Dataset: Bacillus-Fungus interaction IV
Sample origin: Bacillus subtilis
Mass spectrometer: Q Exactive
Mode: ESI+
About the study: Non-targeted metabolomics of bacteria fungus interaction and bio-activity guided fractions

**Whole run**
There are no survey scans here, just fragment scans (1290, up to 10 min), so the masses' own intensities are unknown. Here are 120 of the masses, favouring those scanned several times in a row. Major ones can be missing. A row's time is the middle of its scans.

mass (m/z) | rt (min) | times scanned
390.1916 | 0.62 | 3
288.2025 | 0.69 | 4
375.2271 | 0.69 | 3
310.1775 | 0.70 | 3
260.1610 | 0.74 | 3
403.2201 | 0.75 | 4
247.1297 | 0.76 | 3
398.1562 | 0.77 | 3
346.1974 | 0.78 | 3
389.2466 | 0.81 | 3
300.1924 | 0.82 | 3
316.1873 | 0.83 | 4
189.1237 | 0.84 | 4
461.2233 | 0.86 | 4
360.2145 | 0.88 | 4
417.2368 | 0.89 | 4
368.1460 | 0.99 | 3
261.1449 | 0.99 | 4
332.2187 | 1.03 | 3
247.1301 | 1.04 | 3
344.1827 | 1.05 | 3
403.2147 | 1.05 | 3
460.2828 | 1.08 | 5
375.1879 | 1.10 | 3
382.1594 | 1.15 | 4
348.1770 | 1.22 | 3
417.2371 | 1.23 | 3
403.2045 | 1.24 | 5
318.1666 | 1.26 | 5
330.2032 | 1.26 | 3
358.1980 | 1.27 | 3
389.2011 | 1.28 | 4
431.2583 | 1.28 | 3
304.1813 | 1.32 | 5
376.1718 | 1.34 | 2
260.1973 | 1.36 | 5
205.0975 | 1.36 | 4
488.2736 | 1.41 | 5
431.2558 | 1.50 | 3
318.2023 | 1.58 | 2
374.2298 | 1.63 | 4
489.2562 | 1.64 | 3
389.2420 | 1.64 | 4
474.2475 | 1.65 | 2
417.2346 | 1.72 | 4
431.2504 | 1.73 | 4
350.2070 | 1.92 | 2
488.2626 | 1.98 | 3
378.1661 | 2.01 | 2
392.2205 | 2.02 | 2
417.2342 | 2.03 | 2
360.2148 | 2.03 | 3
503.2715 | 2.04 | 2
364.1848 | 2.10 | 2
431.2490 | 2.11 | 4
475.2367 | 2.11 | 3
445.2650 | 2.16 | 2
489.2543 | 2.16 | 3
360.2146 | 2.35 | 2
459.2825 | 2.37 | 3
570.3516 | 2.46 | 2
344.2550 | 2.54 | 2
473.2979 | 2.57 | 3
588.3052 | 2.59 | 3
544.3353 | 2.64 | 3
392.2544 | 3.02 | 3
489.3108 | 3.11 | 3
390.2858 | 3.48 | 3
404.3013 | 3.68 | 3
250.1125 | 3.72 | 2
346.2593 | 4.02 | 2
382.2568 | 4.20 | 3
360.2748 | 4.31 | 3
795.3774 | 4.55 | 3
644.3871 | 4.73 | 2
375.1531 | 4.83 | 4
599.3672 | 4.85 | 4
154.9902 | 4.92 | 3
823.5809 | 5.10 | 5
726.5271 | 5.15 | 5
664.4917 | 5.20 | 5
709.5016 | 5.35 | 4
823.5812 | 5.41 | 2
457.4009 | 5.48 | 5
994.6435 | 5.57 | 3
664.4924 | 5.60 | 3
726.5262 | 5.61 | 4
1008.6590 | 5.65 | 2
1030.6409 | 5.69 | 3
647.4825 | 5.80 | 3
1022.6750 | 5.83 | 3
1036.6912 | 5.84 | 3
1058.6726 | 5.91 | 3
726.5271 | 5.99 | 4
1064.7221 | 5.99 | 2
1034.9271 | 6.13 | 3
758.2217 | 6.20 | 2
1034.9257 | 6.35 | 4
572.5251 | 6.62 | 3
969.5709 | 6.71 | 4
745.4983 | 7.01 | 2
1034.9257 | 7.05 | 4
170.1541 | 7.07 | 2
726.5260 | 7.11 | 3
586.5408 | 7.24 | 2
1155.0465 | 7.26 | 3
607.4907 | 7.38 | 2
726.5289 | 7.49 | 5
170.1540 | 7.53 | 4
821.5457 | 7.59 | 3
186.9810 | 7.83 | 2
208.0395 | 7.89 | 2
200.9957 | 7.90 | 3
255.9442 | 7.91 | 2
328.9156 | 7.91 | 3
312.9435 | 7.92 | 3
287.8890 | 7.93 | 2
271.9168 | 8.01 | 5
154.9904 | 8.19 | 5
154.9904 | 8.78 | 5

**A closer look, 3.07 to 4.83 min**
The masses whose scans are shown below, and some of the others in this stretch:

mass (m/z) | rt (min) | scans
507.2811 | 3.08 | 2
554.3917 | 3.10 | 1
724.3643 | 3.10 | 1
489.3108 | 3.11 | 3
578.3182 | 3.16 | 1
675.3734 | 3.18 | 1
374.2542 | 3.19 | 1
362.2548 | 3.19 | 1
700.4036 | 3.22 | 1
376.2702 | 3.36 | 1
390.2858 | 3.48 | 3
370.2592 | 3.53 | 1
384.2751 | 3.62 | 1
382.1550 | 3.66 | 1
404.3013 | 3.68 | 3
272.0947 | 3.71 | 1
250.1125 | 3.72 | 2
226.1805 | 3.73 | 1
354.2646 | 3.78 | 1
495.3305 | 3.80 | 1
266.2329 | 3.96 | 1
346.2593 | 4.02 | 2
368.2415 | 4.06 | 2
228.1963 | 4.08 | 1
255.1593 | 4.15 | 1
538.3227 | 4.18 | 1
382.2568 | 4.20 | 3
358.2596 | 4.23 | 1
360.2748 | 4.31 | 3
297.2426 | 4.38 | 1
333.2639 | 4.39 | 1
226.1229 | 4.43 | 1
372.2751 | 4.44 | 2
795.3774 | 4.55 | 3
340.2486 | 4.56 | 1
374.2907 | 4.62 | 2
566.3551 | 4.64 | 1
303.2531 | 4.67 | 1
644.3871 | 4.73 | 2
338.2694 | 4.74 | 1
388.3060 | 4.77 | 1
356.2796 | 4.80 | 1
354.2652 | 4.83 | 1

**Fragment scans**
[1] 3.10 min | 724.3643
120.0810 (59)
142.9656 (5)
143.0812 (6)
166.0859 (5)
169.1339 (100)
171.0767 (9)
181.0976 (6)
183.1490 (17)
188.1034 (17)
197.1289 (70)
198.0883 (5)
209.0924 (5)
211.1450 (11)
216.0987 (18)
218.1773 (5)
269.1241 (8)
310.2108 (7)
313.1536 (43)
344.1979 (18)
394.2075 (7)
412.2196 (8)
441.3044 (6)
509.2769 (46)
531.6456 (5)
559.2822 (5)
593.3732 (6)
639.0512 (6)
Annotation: Low-mass fragments fit 171.0767 C7H11N2O3+, 169.1339 C9H17N2O+, 143.0812 C6H11N2O2+, 120.0810 C8H10N+. Often a marker: 120.0810 (phenylalanine immonium); isomers are possible.

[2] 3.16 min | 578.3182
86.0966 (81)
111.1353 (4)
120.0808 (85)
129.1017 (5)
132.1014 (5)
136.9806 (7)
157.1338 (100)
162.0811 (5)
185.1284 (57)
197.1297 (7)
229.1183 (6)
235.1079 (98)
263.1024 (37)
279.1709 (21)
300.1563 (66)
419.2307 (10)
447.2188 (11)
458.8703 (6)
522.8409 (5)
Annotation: Low-mass fragments fit 157.1338 C8H17N2O+, 120.0808 C8H10N+, 86.0966 C5H12N+. Often a marker: 120.0808 (phenylalanine immonium), 86.0966 (leucine or isoleucine immonium); isomers are possible.

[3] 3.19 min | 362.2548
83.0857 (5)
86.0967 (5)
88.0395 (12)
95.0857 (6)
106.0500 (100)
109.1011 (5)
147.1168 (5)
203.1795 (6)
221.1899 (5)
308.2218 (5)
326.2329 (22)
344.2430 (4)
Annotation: Ion C18H36NO6+, likely [M+H]+ of C18H35NO6; structure open.
Annotated peaks:
344.2430 C18H34NO5+
326.2329 C18H32NO4+
308.2218 C18H30NO3+
221.1899 C15H25O+
203.1795 C15H23+
147.1168 C11H15+
109.1011 C8H13+
106.0500 C3H8NO3+
95.0857 C7H11+
88.0395 C3H6NO2+
86.0967 C5H12N+
83.0857 C6H11+

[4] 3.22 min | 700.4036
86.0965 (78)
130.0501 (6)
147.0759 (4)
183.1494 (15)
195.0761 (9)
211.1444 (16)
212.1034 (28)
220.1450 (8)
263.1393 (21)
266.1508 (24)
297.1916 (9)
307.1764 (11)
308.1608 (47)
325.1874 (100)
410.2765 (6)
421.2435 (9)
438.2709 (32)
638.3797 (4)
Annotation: Ion C35H54N7O8+, likely [M+H]+ of C35H53N7O8; structure open.
Annotated peaks:
438.2709 C21H36N5O5+
266.1508 C13H20N3O3+
263.1393 C14H19N2O3+
220.1450 C12H18N3O+
212.1034 C9H14N3O3+
211.1444 C11H19N2O2+
195.0761 C9H11N2O3+
183.1494 C10H19N2O+
147.0759 C5H11N2O3+
130.0501 C5H8NO3+
86.0965 C5H12N+

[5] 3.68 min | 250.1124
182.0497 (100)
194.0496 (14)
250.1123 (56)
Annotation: [M+H]+ of C11H15N5S; best candidate, uncertain: N-(3-methylbut-2-enyl)-2-methylsulfanyl-7H-purin-6-amine, CSc1nc(NCC=C(C)C)c2[nH]cnc2n1.
Annotated peaks:
250.1123 precursor
194.0496 C7H8N5S+
182.0497 C6H8N5S+
Structure candidates for C11H15N5S [M+H]+, most likely first:
N-(3-methylbut-2-enyl)-2-methylsulfanyl-7H-purin-6-amine, CSc1nc(NCC=C(C)C)c2[nH]cnc2n1 61%
other 39%

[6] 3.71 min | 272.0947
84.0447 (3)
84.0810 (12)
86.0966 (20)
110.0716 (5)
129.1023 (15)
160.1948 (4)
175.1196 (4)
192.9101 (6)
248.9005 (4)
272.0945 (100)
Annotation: Elutes with scan 5, and the two masses fit one molecule, C11H15N5S, as [M+H]+ there and [M+Na]+ here. [M+Na]+ of C11H15N5S; best candidate, uncertain: N-(3-methylbut-2-enyl)-2-methylsulfanyl-7H-purin-6-amine, CSc1nc(NCC=C(C)C)c2[nH]cnc2n1. This ion alone may not settle the call.
Annotated peaks:
272.0945 precursor
110.0716 C5H8N3+
86.0966 C5H12N+
84.0810 C5H10N+

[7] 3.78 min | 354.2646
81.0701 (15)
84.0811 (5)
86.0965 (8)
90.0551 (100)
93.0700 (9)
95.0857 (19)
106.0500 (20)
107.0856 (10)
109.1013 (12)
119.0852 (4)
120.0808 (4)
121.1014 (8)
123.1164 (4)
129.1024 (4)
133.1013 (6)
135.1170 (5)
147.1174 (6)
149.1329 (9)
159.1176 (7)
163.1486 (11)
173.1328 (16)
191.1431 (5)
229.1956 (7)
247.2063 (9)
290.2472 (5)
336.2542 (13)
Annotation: Ion C20H36NO4+, likely [M+H]+ of C20H35NO4; structure open.
Annotated peaks:
336.2542 C20H34NO3+
290.2472 C19H32NO+
247.2063 C17H27O+
229.1956 C17H25+
191.1431 C13H19O+
173.1328 C13H17+
163.1486 C12H19+
159.1176 C12H15+
149.1329 C11H17+
147.1174 C11H15+
135.1170 C10H15+
133.1013 C10H13+
123.1164 C9H15+
121.1014 C9H13+
120.0808 C8H10N+
119.0852 C9H11+
109.1013 C8H13+
107.0856 C8H11+
106.0500 C3H8NO3+
95.0857 C7H11+
93.0700 C7H9+
90.0551 C3H8NO2+
86.0965 C5H12N+
84.0811 C5H10N+
81.0701 C6H9+

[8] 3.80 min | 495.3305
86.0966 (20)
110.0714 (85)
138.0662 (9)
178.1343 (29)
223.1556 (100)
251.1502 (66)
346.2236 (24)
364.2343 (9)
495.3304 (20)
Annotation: Ion C24H43N6O5+, likely [M+H]+ of C24H42N6O5; structure open.
Annotated peaks:
495.3304 precursor
364.2343 C18H30N5O3+
346.2236 C18H28N5O2+
251.1502 C12H19N4O2+
223.1556 C11H19N4O+
178.1343 C10H16N3+
138.0662 C6H8N3O+
110.0714 C5H8N3+
86.0966 C5H12N+

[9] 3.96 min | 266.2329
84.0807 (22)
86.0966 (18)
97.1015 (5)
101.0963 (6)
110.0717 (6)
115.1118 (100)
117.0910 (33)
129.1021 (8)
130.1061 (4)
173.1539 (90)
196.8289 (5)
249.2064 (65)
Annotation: The ion is C13H32NO4+.
Annotated peaks:
249.2064 C13H29O4+
173.1539 C10H21O2+
117.0910 C6H13O2+
115.1118 C7H15O+
101.0963 C6H13O+
97.1015 C7H13+

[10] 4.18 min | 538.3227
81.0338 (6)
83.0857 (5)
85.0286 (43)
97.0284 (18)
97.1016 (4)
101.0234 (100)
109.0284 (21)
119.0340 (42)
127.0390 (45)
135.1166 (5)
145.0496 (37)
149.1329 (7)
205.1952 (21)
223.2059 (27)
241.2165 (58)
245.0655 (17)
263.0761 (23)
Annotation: Ion C25H48NO11+, likely [M+NH4]+ of C25H44O11; structure open.
Annotated peaks:
263.0761 C10H15O8+
245.0655 C10H13O7+
241.2165 C15H29O2+
223.2059 C15H27O+
205.1952 C15H25+
149.1329 C11H17+
145.0496 C6H9O4+
135.1166 C10H15+
127.0390 C6H7O3+
119.0340 C4H7O4+
109.0284 C6H5O2+
101.0234 C4H5O3+
97.1016 C7H13+
97.0284 C5H5O2+
85.0286 C4H5O2+
83.0857 C6H11+
81.0338 C5H5O+

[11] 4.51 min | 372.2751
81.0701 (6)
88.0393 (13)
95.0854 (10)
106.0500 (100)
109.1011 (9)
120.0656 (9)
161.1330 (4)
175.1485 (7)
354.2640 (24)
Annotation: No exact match. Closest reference: 3-hydroxyhexadecanoyl serine, CCCCCCCCCCCCCC(O)CC(=O)NC(CO)C(=O)O ([M+H]+ 360.2744), shifted by +12.0000 (+C). 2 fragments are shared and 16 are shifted. Formula C20H37NO5, [M+H]+. The formula is firmer than the structure.
Annotated peaks:
354.2640 C20H36NO4+
175.1485 C13H19+
161.1330 C12H17+
109.1011 C8H13+
106.0500 C3H8NO3+
95.0854 C7H11+
88.0393 C3H6NO2+
81.0701 C6H9+

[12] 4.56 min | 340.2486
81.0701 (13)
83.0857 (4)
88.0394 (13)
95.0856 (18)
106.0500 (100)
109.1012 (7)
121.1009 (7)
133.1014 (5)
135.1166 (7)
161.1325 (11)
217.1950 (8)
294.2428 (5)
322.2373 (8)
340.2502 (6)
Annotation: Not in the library, but it fragments like FA 15:1 amide of serine offset by +12.0000 = +C. 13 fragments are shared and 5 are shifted. Ion C19H34NO4+, neutral C19H33NO4. The link is tentative.
Annotated peaks:
340.2502 precursor
322.2373 C19H32NO3+
217.1950 C16H25+
161.1325 C12H17+
135.1166 C10H15+
133.1014 C10H13+
121.1009 C9H13+
109.1012 C8H13+
106.0500 C3H8NO3+
95.0856 C7H11+
88.0394 C3H6NO2+
83.0857 C6H11+
81.0701 C6H9+

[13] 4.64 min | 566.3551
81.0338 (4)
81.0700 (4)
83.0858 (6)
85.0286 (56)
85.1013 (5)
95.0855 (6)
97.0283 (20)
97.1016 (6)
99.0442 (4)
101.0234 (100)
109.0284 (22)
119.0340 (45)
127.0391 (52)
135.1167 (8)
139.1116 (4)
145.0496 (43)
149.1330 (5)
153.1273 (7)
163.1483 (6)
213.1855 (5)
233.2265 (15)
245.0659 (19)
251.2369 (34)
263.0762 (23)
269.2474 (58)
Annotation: Ion C27H52NO11+, likely [M+NH4]+ of C27H48O11; structure open.
Annotated peaks:
269.2474 C17H33O2+
263.0762 C10H15O8+
251.2369 C17H31O+
245.0659 C10H13O7+
233.2265 C17H29+
213.1855 C13H25O2+
163.1483 C12H19+
153.1273 C10H17O+
149.1330 C11H17+
145.0496 C6H9O4+
139.1116 C9H15O+
135.1167 C10H15+
127.0391 C6H7O3+
119.0340 C4H7O4+
109.0284 C6H5O2+
101.0234 C4H5O3+
99.0442 C5H7O2+
97.1016 C7H13+
97.0283 C5H5O2+
95.0855 C7H11+
85.1013 C6H13+
85.0286 C4H5O2+
83.0858 C6H11+
81.0700 C6H9+
81.0338 C5H5O+

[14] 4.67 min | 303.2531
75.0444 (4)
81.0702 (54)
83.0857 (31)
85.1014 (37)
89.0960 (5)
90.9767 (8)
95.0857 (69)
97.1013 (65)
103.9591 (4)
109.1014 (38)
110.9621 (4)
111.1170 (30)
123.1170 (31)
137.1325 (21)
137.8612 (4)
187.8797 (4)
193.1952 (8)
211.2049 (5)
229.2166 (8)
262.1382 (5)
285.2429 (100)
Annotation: [M+H]+ of C17H34O4. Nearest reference: MG 14:0; the fit is partial.
Annotated peaks:
285.2429 C17H33O3+
229.2166 C14H29O2+
193.1952 C14H25+
137.1325 C10H17+
123.1170 C9H15+
111.1170 C8H15+
109.1014 C8H13+
97.1013 C7H13+
95.0857 C7H11+
85.1014 C6H13+
83.0857 C6H11+
81.0702 C6H9+
75.0444 C3H7O2+

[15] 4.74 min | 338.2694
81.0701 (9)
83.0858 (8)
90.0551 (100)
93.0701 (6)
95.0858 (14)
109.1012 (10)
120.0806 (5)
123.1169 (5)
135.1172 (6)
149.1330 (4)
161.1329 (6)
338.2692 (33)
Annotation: The ion is C20H36NO3+.
Annotated peaks:
338.2692 precursor
161.1329 C12H17+
149.1330 C11H17+
135.1172 C10H15+
123.1169 C9H15+
120.0806 C8H10N+
109.1012 C8H13+
95.0858 C7H11+
93.0701 C7H9+
90.0551 C3H8NO2+
83.0858 C6H11+
81.0701 C6H9+

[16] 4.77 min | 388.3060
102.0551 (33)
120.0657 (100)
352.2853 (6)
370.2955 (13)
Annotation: Ion C21H42NO5+, likely [M+H]+ of C21H41NO5; structure open.
Annotated peaks:
370.2955 C21H40NO4+
352.2853 C21H38NO3+
120.0657 C4H10NO3+
102.0551 C4H8NO2+

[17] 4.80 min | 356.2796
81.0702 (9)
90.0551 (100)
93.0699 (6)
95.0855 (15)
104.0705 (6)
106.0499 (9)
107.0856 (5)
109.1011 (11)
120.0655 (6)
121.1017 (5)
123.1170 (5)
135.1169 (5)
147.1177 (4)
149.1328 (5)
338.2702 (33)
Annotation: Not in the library, but it fragments like FA 17:2 amide of alanine offset by +18.0106 = +H2O. (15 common, 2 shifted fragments) That gives C20H38NO4+. Treat the relationship as a lead only.
Annotated peaks:
338.2702 C20H36NO3+
149.1328 C11H17+
147.1177 C11H15+
135.1169 C10H15+
123.1170 C9H15+
121.1017 C9H13+
109.1011 C8H13+
107.0856 C8H11+
95.0855 C7H11+
93.0699 C7H9+
90.0551 C3H8NO2+
81.0702 C6H9+

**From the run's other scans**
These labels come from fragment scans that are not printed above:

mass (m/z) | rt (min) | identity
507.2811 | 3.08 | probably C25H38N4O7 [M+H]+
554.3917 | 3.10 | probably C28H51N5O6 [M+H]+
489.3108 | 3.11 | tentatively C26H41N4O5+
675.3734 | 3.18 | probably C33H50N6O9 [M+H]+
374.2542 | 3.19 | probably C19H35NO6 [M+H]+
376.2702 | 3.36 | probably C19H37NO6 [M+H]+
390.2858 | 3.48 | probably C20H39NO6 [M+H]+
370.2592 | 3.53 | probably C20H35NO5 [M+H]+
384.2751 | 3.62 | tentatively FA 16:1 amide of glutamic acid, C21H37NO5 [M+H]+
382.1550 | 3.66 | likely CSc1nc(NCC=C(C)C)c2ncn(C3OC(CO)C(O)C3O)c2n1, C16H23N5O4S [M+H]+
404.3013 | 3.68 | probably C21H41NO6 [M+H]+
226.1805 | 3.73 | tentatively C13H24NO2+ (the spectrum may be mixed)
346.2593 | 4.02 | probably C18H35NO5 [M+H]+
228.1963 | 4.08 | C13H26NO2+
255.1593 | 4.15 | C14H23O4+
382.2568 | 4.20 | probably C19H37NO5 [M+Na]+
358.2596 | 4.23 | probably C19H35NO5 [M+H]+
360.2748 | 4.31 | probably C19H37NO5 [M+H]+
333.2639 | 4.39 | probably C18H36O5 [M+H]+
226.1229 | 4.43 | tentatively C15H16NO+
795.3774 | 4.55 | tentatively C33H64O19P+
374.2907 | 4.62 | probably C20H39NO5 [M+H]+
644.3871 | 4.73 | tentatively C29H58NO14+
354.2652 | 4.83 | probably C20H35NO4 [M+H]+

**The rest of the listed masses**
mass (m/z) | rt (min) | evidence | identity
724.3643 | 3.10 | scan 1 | no label
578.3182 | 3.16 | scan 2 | no label
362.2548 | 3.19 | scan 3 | probably C18H35NO6 [M+H]+
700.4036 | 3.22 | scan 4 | probably C35H53N7O8 [M+H]+
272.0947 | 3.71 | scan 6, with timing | probably [M+Na]+ of the molecule that gives 250.1125 (C11H15N5S)
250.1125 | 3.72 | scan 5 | tentatively N-(3-methylbut-2-enyl)-2-methylsulfanyl-7H-purin-6-amine, C11H15N5S [M+H]+
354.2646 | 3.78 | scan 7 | probably C20H35NO4 [M+H]+
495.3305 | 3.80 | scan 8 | probably C24H42N6O5 [M+H]+
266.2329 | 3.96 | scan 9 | C13H32NO4+
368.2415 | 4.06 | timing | probably [M+Na]+ of the molecule that gives 346.2593 (C18H35NO5)
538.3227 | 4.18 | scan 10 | probably C25H44O11 [M+NH4]+
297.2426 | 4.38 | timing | probably [M+H-2H2O]+ of the molecule that gives 333.2639 (C18H36O5)
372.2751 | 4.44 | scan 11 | probably C20H37NO5 [M+H]+
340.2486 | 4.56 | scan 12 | C19H34NO4+
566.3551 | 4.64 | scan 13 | probably C27H48O11 [M+NH4]+
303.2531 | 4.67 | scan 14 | tentatively MG 14:0 or an isomer, C17H34O4 [M+H]+
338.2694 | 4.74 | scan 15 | C20H36NO3+
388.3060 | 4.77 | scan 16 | probably C21H41NO5 [M+H]+
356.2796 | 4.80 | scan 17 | C20H38NO4+

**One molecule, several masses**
- At 3.72 min, 2 masses probably come from one molecule, tentatively N-(3-methylbut-2-enyl)-2-methylsulfanyl-7H-purin-6-amine (C11H15N5S): 250.1125 [M+H]+ and 272.0947 [M+Na]+.
- At 4.02 min, 2 masses probably come from one molecule, C18H35NO5: 346.2593 [M+H]+ and 368.2415 [M+Na]+.
- At 4.39 min, 2 masses probably come from one molecule, C18H36O5: 333.2639 [M+H]+ and 297.2426 [M+H-2H2O]+.